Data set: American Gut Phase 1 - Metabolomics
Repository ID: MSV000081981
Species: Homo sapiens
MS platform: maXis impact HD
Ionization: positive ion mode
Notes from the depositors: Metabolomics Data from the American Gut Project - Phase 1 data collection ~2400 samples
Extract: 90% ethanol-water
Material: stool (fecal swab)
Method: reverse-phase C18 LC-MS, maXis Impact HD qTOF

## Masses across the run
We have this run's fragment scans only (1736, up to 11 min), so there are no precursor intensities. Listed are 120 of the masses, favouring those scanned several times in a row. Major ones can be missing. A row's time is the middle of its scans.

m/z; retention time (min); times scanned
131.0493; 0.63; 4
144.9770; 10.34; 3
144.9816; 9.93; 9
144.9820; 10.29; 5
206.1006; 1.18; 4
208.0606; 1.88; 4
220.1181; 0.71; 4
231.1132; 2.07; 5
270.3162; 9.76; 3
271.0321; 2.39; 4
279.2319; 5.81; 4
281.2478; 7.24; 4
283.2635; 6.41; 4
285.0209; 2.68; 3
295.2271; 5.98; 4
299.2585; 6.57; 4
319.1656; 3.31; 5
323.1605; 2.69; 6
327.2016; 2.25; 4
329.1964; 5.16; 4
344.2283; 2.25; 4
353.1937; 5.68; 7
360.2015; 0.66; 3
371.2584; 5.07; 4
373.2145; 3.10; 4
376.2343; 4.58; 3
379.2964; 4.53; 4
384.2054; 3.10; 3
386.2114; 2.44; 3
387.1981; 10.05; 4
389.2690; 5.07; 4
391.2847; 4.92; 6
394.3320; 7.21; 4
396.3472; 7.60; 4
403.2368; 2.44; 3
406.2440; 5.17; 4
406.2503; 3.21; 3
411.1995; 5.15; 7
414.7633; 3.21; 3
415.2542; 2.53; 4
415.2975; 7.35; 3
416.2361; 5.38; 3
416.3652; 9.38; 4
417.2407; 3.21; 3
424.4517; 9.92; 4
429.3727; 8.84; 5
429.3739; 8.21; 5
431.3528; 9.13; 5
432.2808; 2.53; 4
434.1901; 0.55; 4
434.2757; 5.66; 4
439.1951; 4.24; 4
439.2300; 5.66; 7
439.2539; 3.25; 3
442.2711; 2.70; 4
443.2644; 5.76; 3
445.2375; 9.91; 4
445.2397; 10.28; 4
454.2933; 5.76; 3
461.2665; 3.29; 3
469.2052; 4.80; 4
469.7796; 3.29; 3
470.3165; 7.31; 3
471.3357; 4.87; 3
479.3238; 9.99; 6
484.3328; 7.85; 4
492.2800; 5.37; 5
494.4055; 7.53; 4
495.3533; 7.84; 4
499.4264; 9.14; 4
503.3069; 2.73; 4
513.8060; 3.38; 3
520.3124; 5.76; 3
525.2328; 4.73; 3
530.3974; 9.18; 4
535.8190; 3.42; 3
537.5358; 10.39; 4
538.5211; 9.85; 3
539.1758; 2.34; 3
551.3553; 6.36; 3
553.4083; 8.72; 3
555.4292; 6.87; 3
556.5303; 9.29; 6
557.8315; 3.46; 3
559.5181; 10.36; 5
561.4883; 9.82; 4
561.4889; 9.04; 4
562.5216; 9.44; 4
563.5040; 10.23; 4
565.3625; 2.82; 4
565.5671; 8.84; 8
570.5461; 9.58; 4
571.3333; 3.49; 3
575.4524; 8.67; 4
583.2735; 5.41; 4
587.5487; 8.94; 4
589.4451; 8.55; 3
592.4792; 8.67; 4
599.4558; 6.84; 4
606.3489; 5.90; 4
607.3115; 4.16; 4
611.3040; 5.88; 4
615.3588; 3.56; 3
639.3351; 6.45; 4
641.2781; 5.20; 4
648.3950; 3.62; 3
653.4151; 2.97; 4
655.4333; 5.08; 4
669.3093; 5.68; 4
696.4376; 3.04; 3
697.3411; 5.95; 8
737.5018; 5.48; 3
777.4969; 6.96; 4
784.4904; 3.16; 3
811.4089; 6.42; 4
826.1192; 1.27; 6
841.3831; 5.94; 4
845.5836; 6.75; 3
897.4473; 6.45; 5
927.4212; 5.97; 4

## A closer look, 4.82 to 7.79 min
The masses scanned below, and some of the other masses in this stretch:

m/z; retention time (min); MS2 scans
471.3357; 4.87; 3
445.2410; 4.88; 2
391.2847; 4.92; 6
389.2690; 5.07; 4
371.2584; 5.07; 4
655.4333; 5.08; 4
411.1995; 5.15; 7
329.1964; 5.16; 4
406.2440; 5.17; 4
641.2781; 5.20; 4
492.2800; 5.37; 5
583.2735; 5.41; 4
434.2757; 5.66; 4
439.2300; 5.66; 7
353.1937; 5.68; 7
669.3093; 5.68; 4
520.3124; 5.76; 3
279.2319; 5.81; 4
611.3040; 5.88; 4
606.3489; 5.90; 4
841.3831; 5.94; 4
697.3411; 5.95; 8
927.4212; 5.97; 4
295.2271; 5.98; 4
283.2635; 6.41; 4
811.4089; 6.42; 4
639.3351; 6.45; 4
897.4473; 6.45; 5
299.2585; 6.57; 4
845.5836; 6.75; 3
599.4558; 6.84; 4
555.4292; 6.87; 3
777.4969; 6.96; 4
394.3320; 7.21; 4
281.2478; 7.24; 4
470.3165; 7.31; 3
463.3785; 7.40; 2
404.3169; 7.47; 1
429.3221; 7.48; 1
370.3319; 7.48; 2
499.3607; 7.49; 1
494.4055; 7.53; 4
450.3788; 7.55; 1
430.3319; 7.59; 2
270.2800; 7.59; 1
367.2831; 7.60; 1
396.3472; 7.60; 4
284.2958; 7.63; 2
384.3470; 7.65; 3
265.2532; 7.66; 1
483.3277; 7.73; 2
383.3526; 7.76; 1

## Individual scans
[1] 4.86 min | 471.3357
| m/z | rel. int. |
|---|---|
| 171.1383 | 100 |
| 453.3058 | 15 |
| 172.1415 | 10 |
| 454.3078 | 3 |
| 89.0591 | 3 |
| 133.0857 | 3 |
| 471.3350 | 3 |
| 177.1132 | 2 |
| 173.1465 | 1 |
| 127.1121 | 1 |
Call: Low-mass fragments fit 171.1383 C10H19O2+. Tentative formulas, best first: C24H47N4O3S+, score 0.22. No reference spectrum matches.

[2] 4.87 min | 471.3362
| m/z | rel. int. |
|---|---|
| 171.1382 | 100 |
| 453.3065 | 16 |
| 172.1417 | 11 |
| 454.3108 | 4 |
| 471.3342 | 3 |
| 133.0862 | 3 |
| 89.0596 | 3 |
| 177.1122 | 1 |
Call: Low-mass fragments fit 171.1382 C10H19O2+. Tentative formulas, best first: C24H47N4O3S+, score 0.33. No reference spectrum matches.

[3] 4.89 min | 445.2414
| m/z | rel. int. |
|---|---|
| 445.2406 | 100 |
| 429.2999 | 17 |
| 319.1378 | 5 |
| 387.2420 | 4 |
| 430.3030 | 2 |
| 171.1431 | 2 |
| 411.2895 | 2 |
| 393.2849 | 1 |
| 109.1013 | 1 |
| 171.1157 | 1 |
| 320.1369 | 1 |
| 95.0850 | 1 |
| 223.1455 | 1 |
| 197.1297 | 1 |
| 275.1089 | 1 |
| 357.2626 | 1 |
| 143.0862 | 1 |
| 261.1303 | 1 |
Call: Composition C20H38NaO9+; not identified further. A better scan would help confirm this.

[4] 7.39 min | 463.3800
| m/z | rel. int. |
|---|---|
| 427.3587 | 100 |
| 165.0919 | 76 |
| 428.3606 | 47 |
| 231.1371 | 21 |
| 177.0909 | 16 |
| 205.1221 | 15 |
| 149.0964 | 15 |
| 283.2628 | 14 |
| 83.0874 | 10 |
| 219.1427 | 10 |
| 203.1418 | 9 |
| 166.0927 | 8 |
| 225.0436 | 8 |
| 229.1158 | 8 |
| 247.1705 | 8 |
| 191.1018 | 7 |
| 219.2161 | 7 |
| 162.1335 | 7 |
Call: Tentative composition C29H51O4+. A better scan would help confirm this.

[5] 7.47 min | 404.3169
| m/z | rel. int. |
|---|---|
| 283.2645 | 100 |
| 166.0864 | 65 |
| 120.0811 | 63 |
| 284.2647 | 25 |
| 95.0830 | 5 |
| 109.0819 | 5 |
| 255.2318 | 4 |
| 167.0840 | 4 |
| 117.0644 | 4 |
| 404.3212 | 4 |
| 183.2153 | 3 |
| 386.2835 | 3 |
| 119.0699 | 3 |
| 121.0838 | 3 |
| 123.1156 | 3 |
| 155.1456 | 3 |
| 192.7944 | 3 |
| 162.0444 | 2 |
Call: Tentative composition C25H42NO3+. A better scan would help confirm this.
Peak assignments:
- m/z 120.0811 C8H10N+
- m/z 166.0864 C9H12NO2+
- m/z 255.2318 C16H31O2+ (C9H11NO lost)

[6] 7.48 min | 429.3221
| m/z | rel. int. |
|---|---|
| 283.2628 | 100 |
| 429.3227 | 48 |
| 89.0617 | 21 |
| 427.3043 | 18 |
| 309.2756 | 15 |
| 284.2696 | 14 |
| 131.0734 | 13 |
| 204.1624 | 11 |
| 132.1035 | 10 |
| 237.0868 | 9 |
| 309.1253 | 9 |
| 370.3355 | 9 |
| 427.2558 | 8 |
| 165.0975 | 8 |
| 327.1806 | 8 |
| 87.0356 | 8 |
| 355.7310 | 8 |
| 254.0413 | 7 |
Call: Tentative composition C24H45O6+. A better scan would help confirm this.

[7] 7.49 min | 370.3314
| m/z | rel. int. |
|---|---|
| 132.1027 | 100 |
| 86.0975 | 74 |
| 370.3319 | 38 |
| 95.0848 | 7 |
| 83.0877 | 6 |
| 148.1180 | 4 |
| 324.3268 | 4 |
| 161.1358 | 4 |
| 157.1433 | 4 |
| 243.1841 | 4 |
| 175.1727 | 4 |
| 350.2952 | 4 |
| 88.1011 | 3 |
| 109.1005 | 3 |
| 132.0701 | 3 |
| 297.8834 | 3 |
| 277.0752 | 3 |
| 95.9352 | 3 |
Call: Composition C22H44NO3+; not identified further. A better scan would help confirm this.
Peak assignments:
- m/z 95.0848 C7H11+
- m/z 132.1027 C6H14NO2+
- m/z 324.3268 C21H42NO+ (CH2O2 lost)
- m/z 370.3319 C22H44NO3+ (precursor)

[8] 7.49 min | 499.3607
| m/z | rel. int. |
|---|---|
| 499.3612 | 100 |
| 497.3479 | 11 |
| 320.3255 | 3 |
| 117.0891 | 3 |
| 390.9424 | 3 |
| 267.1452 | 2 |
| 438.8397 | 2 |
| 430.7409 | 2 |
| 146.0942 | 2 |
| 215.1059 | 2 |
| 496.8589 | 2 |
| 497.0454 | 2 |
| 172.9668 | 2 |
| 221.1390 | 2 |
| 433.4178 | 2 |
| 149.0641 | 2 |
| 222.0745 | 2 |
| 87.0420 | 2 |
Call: Composition C26H52NaO7+; not identified further. Another ion of the same compound would help confirm this.

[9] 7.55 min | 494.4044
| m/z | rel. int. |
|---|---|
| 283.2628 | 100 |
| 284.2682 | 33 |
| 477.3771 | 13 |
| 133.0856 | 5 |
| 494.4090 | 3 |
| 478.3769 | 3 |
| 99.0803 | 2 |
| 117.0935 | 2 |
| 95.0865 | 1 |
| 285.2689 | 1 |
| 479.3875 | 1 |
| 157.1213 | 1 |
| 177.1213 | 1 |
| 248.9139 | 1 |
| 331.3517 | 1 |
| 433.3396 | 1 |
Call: Composition C26H56NO7+; not identified further. Much of the strong signal is not assigned to this ion.

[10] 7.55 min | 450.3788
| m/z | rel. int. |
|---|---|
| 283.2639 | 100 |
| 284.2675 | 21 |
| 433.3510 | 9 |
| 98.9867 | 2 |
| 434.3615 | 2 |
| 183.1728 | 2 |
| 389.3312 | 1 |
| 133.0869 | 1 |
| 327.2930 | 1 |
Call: Composition C24H52NO6+; not identified further. Much of the strong signal is not assigned to this ion.

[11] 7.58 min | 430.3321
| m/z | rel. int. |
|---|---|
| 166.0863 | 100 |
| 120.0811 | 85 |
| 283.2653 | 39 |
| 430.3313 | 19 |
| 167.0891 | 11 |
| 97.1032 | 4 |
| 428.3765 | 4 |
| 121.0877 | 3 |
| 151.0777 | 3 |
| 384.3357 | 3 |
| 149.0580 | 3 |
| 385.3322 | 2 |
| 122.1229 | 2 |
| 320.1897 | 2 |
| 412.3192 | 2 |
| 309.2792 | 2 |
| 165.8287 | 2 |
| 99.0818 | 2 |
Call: Composition C27H44NO3+; not identified further. A better scan would help confirm this.
Peak assignments:
- m/z 120.0811 C8H10N+
- m/z 166.0863 C9H12NO2+
- m/z 430.3313 C27H44NO3+ (precursor)

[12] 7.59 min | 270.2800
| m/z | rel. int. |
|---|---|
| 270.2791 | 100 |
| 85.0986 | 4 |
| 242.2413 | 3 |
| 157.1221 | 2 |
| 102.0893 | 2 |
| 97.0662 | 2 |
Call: Tentative composition C17H36NO+. A better scan would help confirm this.

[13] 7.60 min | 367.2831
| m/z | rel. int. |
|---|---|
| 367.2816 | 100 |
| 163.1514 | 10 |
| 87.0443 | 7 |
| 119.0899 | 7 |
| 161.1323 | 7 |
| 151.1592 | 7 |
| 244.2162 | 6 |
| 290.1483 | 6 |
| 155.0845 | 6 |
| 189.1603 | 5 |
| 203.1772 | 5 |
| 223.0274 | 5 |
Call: Tentative composition C20H40NaO4+. A better scan would help confirm this.

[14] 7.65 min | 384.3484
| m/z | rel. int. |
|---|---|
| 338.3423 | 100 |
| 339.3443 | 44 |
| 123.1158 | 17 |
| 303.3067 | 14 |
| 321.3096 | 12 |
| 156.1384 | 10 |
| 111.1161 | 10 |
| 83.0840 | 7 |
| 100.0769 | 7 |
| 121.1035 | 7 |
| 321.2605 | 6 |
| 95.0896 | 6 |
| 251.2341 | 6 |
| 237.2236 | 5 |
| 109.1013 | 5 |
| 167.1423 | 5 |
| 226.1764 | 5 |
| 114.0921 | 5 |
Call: Composition C23H46NO3+; not identified further. A better scan would help confirm this.
Peak assignments:
- m/z 109.1013 C8H13+
- m/z 111.1161 C8H15+
- m/z 114.0921 C6H12NO+
- m/z 123.1158 C9H15+
- m/z 156.1384 C9H18NO+
- m/z 167.1423 C11H19O+
- m/z 338.3423 C22H44NO+ (CH2O2 lost)

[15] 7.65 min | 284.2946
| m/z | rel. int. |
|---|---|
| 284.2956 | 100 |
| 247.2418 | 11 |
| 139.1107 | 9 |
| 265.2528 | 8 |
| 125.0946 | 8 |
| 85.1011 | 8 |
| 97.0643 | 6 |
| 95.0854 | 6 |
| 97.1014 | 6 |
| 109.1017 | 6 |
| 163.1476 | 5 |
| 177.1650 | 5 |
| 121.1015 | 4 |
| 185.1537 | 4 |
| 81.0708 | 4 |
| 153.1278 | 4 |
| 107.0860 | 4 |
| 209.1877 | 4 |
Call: Composition C18H38NO+; not identified further.

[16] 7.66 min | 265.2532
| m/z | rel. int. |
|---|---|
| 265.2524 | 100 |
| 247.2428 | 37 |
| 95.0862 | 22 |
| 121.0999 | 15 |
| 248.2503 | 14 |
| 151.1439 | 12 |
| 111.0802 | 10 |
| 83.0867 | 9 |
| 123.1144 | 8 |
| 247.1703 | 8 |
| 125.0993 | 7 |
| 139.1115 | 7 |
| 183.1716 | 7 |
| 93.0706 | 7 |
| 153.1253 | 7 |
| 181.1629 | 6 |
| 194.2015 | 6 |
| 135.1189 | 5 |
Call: Likely formula C18H32O ([M+H]+, ion C18H33O+).

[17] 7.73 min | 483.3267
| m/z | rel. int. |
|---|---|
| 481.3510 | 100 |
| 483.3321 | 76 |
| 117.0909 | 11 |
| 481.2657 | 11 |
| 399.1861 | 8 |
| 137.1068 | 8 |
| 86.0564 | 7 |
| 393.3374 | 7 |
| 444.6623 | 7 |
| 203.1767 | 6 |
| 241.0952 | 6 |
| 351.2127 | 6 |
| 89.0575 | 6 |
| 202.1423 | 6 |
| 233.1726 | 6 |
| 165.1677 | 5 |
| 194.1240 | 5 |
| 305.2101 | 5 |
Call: Low-mass fragments fit 137.1068 C8H13N2+, 117.0909 C6H13O2+. No formula scored well. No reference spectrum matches.

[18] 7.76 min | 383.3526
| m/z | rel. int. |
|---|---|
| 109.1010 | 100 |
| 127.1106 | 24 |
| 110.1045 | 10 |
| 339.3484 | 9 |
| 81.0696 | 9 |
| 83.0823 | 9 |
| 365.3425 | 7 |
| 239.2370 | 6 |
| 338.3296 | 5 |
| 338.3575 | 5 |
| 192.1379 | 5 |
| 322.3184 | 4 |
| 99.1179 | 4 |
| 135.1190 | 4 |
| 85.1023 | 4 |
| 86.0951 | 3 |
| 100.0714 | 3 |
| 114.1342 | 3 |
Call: Composition C24H47O3+; not identified further. A better scan would help confirm this.
Peak assignments:
- m/z 81.0696 C6H9+
- m/z 109.1010 C8H13+
- m/z 239.2370 C16H31O+ (C8H16O2 lost)

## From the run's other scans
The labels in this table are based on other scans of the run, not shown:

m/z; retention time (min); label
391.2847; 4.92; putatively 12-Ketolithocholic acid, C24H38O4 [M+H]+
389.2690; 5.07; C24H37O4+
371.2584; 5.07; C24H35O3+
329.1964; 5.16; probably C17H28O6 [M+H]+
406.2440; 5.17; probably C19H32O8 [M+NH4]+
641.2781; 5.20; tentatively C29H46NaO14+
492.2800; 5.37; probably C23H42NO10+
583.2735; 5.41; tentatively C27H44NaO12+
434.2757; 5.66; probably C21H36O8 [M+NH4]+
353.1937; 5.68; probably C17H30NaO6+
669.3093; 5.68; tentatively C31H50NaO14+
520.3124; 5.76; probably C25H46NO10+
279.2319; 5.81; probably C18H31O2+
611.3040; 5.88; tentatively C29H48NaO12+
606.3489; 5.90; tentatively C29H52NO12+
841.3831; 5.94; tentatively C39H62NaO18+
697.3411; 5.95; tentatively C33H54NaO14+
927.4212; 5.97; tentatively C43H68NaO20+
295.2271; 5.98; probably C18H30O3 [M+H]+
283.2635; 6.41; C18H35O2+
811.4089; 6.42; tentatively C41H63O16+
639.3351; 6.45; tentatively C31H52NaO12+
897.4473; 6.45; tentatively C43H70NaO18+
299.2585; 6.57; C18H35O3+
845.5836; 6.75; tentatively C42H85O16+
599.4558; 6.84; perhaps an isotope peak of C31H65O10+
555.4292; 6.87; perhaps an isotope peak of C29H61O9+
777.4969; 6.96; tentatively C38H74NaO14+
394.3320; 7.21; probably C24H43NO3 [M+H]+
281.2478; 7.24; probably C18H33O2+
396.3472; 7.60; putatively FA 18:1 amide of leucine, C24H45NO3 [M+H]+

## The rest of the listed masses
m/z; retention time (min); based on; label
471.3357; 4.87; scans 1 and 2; unlabelled
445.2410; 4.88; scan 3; probably C20H38NaO9+
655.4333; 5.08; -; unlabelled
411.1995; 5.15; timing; probably [M+Na]+ of the molecule that gives 406.2440 (C19H32O8)
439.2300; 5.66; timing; probably [M+Na]+ of the molecule that gives 434.2757 (C21H36O8)
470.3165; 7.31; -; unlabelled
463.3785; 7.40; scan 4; tentatively C29H51O4+
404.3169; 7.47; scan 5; tentatively C25H42NO3+
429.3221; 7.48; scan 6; tentatively C24H45O6+
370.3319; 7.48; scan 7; probably C22H44NO3+
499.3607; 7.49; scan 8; probably C26H52NaO7+
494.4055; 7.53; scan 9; probably C26H56NO7+ (the spectrum may be mixed)
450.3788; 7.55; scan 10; probably C24H52NO6+ (the spectrum may be mixed)
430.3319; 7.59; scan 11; probably C27H44NO3+
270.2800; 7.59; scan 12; tentatively C17H36NO+
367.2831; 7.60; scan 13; tentatively C20H40NaO4+
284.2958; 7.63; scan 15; probably C18H38NO+
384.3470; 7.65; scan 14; probably C23H46NO3+
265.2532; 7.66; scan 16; probably C18H32O [M+H]+
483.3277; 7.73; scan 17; unlabelled
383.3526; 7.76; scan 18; probably C24H47O3+

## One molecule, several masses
- At 5.17 min, 2 masses probably come from one molecule, C19H32O8: 406.2440 [M+NH4]+ and 411.1995 [M+Na]+.
- At 5.66 min, 2 masses probably come from one molecule, C21H36O8: 434.2757 [M+NH4]+ and 439.2300 [M+Na]+.